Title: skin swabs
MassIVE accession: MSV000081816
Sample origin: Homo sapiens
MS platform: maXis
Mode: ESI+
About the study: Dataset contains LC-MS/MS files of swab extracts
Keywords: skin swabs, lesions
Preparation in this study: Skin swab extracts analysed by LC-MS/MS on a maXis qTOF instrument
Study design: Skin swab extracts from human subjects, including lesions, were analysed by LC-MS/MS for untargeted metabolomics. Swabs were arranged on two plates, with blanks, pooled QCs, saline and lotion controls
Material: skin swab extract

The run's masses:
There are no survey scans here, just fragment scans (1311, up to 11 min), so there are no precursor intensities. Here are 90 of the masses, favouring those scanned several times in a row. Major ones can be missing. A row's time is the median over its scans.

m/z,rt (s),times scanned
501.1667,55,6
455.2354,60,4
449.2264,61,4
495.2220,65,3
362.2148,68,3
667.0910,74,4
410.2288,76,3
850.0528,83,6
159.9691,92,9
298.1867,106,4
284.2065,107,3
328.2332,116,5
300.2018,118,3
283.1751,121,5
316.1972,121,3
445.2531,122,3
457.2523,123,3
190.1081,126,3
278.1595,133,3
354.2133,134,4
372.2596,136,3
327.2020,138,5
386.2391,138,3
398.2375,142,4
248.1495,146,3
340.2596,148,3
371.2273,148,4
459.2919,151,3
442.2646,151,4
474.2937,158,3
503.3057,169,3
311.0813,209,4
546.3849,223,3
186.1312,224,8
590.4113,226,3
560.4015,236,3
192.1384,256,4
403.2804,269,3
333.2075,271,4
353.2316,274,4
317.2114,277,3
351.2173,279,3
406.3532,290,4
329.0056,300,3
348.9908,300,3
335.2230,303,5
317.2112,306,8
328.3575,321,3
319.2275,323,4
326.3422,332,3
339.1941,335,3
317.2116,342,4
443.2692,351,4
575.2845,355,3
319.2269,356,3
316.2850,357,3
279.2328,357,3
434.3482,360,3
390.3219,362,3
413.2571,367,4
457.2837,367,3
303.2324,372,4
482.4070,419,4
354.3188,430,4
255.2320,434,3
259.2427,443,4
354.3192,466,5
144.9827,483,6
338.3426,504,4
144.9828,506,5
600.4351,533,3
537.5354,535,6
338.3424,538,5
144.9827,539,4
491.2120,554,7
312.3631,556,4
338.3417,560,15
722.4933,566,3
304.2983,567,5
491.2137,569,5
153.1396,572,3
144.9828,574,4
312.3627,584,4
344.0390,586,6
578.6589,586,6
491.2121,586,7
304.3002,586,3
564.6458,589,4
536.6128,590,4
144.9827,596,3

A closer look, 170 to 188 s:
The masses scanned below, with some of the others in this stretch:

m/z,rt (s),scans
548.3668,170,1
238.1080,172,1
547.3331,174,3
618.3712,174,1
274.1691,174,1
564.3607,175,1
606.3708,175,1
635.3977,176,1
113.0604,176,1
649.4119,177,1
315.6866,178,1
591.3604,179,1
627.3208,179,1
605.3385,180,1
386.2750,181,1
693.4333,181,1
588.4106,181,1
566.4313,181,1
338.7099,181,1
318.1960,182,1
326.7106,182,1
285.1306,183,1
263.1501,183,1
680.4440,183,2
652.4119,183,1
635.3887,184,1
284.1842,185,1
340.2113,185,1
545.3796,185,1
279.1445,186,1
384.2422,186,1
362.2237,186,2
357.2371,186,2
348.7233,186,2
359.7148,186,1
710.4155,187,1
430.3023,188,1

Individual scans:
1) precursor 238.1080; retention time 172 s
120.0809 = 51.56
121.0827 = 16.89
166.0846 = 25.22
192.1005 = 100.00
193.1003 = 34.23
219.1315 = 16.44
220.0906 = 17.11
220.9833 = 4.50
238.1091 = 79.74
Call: [M+H]+ of C12H15NO4; best candidate, uncertain: N-lactoyl-phenylalanine, CC(O)C(=O)NC(Cc1ccccc1)C(=O)O.
Annotated peaks: 238.1091 = C12H16NO4+ precursor; 192.1005 = C11H14NO2+ loss of CH2O2; 166.0846 = C9H12NO2+ loss of C3H4O2; 120.0809 = C8H10N+
Chance of each structure for C12H15NO4 [M+H]+: 60% N-lactoyl-phenylalanine, CC(O)C(=O)NC(Cc1ccccc1)C(=O)O; 7% 3-hydroxypropionyl phenylalanine, O=C(CCO)NC(Cc1ccccc1)C(=O)O; 33% something else

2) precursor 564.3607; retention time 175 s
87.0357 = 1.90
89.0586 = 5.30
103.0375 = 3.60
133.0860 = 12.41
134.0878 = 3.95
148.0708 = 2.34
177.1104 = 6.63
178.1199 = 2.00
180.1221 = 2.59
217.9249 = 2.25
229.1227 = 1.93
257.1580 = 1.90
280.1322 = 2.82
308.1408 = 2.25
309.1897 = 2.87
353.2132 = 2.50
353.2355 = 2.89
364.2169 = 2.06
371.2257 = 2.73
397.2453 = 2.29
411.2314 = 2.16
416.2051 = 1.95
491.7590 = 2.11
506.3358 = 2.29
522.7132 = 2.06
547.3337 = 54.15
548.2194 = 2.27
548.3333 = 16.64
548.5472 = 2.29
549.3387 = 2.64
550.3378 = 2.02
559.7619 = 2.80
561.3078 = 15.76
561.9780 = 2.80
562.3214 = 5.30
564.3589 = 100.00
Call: Ion formula C24H54NO13+; adduct and structure open. This scan alone may not settle the call.
Annotated peaks: 564.3589 = C24H54NO13+ precursor; 548.3333 = C23H50NO13+ loss of CH4; 547.3337 = C24H51O13+ loss of NH3; 371.2257 = C16H35O9+; 309.1897 = C14H29O7+; 280.1322 = C18H18NO2+; 180.1221 = C7H18NO4+; 177.1104 = C8H17O4+; 133.0860 = C6H13O3+; 103.0375 = C4H7O3+; 89.0586 = C4H9O2+

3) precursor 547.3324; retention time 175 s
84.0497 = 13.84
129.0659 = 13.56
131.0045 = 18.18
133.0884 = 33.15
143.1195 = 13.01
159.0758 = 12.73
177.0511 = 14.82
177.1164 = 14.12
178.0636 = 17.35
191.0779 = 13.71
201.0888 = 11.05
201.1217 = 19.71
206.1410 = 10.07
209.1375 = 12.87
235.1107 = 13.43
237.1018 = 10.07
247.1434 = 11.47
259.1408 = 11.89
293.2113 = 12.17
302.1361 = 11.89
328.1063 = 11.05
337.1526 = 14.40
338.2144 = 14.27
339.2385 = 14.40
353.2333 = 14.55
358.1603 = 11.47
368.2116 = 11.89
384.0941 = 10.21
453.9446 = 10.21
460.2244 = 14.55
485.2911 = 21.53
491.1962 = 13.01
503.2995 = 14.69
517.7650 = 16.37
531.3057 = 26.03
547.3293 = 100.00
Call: Ion formula probably C24H51O13+. This scan alone may not settle the call. Much of the strong signal is not assigned to this ion.

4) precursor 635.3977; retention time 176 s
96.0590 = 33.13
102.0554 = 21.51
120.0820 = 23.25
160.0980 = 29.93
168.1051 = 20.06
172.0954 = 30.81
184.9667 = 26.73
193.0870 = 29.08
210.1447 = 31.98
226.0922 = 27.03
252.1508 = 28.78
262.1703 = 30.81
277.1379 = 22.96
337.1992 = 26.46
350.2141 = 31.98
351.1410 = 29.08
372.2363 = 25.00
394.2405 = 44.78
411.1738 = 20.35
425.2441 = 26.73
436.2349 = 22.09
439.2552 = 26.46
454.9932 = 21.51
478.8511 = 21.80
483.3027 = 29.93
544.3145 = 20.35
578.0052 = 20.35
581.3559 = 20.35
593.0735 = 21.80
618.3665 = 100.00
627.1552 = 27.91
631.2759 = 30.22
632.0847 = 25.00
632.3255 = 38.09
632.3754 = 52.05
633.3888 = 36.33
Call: Mass differences fit NH3 to 618.3665. Fragments with one fitting formula: 102.0554 C4H8NO2+. No confident formula. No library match.

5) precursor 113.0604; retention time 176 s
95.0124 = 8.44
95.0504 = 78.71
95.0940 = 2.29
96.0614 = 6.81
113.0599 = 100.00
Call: Ion C6H9O2+, likely [M+H]+ of C6H8O2; structure open. This scan alone may not settle the call.
Annotated peaks: 113.0599 = C6H9O2+ precursor; 95.0504 = C6H7O+ loss of H2O
Chance of each structure for C6H8O2 [M+H]+: 14% 2-Hydroxy-3-methyl-2-cyclopenten-1-one, CC1=C(O)C(=O)CC1; 10% 1,2-Cyclohexanedione, O=C1CCCCC1=O; 5% Parasorbic acid, CC1CC=CC(=O)O1; 3% 3-hydroxycyclohex-2-enone, O=C1C=C(O)CCC1; 68% something else

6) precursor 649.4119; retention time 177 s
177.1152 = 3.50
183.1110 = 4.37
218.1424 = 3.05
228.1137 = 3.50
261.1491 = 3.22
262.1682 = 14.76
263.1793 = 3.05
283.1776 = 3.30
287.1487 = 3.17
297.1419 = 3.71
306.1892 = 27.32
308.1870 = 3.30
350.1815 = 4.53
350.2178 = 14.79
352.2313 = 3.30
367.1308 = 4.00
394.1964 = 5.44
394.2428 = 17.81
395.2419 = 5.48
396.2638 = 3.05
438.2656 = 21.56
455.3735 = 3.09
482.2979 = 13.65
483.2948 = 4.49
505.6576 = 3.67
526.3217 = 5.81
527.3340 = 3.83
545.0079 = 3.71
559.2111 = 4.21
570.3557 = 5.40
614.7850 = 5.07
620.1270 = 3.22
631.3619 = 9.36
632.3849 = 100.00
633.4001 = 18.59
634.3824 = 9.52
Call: Ion formula probably C28H61N2O14+.
Annotated peaks: 632.3849 = C28H58NO14+ loss of NH3; 350.2178 = C16H32NO7+; 350.1815 = C15H28NO8+; 306.1892 = C14H28NO6+; 183.1110 = C9H15N2O2+
Chance of each structure for C28H57NO14 [M+NH4]+: 9% CC(=O)NCCOCCOCCOCCOCCOCCOCCOCCOCCOCCOCCOCCOCCO (in silico); 4% CC(=O)N(CCOCCOCCOCCOCCOCCO)CCOCCOCCOCCOCCOCCOCCO (in silico); 87% something else

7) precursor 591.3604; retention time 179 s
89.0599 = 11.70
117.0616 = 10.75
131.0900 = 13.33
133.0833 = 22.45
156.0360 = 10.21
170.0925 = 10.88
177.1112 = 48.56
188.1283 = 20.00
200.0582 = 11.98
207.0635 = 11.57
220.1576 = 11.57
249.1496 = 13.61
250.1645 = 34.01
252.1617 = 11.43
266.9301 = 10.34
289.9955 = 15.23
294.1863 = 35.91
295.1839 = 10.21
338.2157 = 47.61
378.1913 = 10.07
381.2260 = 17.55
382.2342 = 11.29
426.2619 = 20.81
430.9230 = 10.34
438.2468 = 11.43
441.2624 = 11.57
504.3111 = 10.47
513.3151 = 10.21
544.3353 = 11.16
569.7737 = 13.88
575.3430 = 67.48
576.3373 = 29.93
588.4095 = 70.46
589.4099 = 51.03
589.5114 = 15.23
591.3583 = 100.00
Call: Ion formula probably C26H55O14+. This scan alone may not settle the call. Much of the strong signal is not assigned to this ion.

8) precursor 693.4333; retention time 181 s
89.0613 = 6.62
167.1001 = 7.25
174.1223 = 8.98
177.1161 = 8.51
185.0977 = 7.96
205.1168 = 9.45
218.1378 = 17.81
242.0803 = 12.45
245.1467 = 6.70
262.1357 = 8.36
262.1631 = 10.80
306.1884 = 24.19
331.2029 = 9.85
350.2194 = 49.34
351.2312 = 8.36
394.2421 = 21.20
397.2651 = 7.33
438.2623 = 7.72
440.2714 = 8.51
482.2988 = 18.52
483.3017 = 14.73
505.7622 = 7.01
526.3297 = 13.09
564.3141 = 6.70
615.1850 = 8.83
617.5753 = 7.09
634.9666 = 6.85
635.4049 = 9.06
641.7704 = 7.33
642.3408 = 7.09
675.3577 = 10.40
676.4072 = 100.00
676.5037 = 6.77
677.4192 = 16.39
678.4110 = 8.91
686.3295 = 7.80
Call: Mass differences fit NH3 to 676.4072. Fragments with one fitting formula: 89.0613 C4H9O2+. Formula candidates: C37H61N2O10+ 0.14. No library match.

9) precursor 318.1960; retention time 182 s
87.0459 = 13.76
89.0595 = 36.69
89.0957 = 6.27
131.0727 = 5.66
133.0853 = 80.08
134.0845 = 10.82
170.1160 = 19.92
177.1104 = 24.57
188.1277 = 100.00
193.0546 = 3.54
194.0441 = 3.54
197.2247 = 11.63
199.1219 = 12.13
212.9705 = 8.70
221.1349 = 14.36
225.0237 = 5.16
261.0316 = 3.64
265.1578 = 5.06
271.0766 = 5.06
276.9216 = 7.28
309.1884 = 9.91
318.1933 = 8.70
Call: Fragments with one fitting formula: 89.0957 C5H13O+, 89.0595 C4H9O2+. No confident formula. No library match.

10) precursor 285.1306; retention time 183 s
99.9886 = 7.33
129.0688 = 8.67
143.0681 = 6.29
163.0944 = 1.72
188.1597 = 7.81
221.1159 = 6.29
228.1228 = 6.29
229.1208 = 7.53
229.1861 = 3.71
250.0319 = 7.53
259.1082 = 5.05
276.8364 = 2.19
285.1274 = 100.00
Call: Ion formula probably C12H22NaO6+. This ion alone may not settle the call.

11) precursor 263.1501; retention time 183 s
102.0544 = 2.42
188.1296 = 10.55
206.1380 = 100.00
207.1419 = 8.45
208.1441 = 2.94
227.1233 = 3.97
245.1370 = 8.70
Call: Ion formula probably C12H23O6+. This scan alone may not settle the call. Much of the strong signal is not assigned to this ion.

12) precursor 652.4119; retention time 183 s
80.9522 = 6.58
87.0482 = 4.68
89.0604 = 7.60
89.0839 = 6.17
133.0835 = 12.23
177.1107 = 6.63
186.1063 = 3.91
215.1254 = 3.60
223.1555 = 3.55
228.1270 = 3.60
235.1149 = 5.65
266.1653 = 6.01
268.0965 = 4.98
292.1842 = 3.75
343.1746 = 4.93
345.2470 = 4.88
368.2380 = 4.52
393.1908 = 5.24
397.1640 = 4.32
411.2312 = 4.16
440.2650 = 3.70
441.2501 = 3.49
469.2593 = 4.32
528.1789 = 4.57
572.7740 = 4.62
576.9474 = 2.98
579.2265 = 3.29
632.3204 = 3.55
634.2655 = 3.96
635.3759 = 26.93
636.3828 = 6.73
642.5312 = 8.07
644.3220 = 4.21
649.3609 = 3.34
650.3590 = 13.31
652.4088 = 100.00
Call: Ion formula probably C28H62NO15+.

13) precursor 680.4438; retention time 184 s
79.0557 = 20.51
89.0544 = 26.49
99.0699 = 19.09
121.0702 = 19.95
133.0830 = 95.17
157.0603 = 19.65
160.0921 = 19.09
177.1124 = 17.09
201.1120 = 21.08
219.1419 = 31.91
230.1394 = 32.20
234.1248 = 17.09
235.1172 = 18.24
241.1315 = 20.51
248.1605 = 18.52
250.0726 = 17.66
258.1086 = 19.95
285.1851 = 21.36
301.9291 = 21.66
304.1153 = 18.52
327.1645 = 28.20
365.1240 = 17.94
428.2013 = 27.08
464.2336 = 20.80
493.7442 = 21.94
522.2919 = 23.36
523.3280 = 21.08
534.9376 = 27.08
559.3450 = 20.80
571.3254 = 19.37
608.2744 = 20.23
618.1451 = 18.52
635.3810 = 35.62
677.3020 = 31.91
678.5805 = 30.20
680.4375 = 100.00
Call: Mass differences fit C2H7N to 635.3810. Fragments with one fitting formula: 79.0557 C6H7+. No confident formula. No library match.

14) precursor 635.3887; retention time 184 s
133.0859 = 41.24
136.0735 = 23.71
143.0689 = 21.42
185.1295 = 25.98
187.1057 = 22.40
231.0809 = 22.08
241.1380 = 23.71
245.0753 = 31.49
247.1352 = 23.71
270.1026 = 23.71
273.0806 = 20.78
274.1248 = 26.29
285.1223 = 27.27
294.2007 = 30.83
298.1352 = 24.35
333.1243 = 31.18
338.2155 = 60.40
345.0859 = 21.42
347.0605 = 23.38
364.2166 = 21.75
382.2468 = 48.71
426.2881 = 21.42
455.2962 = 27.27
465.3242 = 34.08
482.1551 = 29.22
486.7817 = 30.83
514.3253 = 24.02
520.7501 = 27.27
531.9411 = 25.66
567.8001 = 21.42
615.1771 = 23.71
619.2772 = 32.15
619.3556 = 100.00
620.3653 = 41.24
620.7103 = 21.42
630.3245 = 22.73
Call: Ion formula probably C28H59O15+. This scan alone may not settle the call.

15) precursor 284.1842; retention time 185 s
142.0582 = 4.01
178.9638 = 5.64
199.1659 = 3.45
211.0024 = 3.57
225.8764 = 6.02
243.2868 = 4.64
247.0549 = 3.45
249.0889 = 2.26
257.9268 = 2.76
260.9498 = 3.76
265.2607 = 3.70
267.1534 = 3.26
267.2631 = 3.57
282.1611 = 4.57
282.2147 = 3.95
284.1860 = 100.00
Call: Ion formula probably C13H27NNaO4+. This ion alone may not settle the call.

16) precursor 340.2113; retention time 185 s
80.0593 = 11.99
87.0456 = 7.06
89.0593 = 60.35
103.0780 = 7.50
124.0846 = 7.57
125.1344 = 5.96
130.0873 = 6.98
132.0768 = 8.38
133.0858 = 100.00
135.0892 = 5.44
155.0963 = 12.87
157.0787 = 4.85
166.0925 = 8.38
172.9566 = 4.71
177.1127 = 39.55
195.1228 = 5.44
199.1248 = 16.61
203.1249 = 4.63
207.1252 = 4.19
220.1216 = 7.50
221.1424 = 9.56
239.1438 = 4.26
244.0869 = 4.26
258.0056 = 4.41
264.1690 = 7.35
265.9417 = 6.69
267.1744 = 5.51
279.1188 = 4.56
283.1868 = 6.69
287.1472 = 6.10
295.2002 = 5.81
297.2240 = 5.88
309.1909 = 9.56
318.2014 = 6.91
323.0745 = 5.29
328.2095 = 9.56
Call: Fragments with one fitting formula: 89.0593 C4H9O2+, 87.0456 C4H7O2+. No confident formula. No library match.

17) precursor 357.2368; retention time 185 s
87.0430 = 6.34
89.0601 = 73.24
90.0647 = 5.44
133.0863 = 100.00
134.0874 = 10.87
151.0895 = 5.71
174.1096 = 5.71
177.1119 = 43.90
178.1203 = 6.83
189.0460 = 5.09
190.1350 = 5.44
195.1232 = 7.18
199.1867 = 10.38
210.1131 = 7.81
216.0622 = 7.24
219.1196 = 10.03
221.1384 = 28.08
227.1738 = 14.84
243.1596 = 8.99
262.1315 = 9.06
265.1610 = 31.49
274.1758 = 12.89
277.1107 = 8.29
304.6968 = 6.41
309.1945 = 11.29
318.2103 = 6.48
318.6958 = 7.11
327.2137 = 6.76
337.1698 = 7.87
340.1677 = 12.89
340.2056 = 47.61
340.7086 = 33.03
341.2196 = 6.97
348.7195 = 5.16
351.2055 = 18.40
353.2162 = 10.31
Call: Fragments with one fitting formula: 89.0601 C4H9O2+, 87.0430 C4H7O2+. No confident formula. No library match.

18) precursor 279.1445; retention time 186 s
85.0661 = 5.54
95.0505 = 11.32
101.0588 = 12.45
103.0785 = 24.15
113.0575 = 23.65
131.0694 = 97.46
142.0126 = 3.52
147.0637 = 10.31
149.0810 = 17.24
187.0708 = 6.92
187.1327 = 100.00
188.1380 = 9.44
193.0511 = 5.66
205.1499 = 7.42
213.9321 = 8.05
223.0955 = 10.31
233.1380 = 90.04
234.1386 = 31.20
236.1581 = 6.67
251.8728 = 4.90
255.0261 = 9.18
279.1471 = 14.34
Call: Mass differences fit CH2O2 to 233.1380. Formula candidates: C12H23O7+ 0.66; C13H19N4O3+ 0.26. The first would be C12H22O7 as [M+H]+. Under C12H23O7+: peaks explained: 233.1380 C11H21O5+, 187.1327 C10H19O3+, 149.0810 C6H13O4+, 147.0637 C6H11O4+, 131.0694 C6H11O3+, 101.0588 C5H9O2+, 95.0505 C6H7O+, 85.0661 C5H9O+. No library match.

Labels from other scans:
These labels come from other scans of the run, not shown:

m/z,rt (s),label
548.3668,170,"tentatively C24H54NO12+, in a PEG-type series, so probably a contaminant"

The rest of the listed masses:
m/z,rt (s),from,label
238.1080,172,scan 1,"tentatively N-lactoyl-phenylalanine, C12H15NO4 [M+H]+"
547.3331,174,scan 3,"tentatively C24H51O13+ (the spectrum may be mixed), in a PEG-type series, so probably a contaminant"
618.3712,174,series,"probably an ethoxylated polymer, in a series 44.026 Da apart in neutral mass"
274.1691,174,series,"probably an ethoxylated polymer, in a series 44.026 Da apart in neutral mass"
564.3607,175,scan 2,probably C24H54NO13+
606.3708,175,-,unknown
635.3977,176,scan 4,unknown
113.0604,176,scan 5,probably C6H8O2 [M+H]+
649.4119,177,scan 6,tentatively C28H61N2O14+
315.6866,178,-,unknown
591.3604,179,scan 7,"tentatively C26H55O14+ (the spectrum may be mixed), in a PEG-type series, so probably a contaminant"
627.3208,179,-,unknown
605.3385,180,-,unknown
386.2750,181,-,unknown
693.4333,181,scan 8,unknown
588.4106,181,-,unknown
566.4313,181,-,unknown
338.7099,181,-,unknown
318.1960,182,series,"probably an ethoxylated polymer, in a series 44.026 Da apart in neutral mass"
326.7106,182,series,"probably an ethoxylated polymer, in a series 44.026 Da apart in neutral mass"
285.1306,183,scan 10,tentatively C12H22NaO6+
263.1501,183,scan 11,tentatively C12H23O6+ (the spectrum may be mixed)
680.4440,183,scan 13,unknown
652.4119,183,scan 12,tentatively C28H62NO15+
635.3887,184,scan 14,"tentatively C28H59O15+, in a PEG-type series, so probably a contaminant"
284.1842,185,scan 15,tentatively C13H27NNaO4+
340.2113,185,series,"probably an ethoxylated polymer, in a series 44.026 Da apart in neutral mass"
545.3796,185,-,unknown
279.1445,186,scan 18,unknown
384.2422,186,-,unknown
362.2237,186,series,"probably an ethoxylated polymer, in a series 44.026 Da apart in neutral mass"
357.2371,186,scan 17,unknown
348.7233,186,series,"probably an ethoxylated polymer, in a series 44.026 Da apart in neutral mass"
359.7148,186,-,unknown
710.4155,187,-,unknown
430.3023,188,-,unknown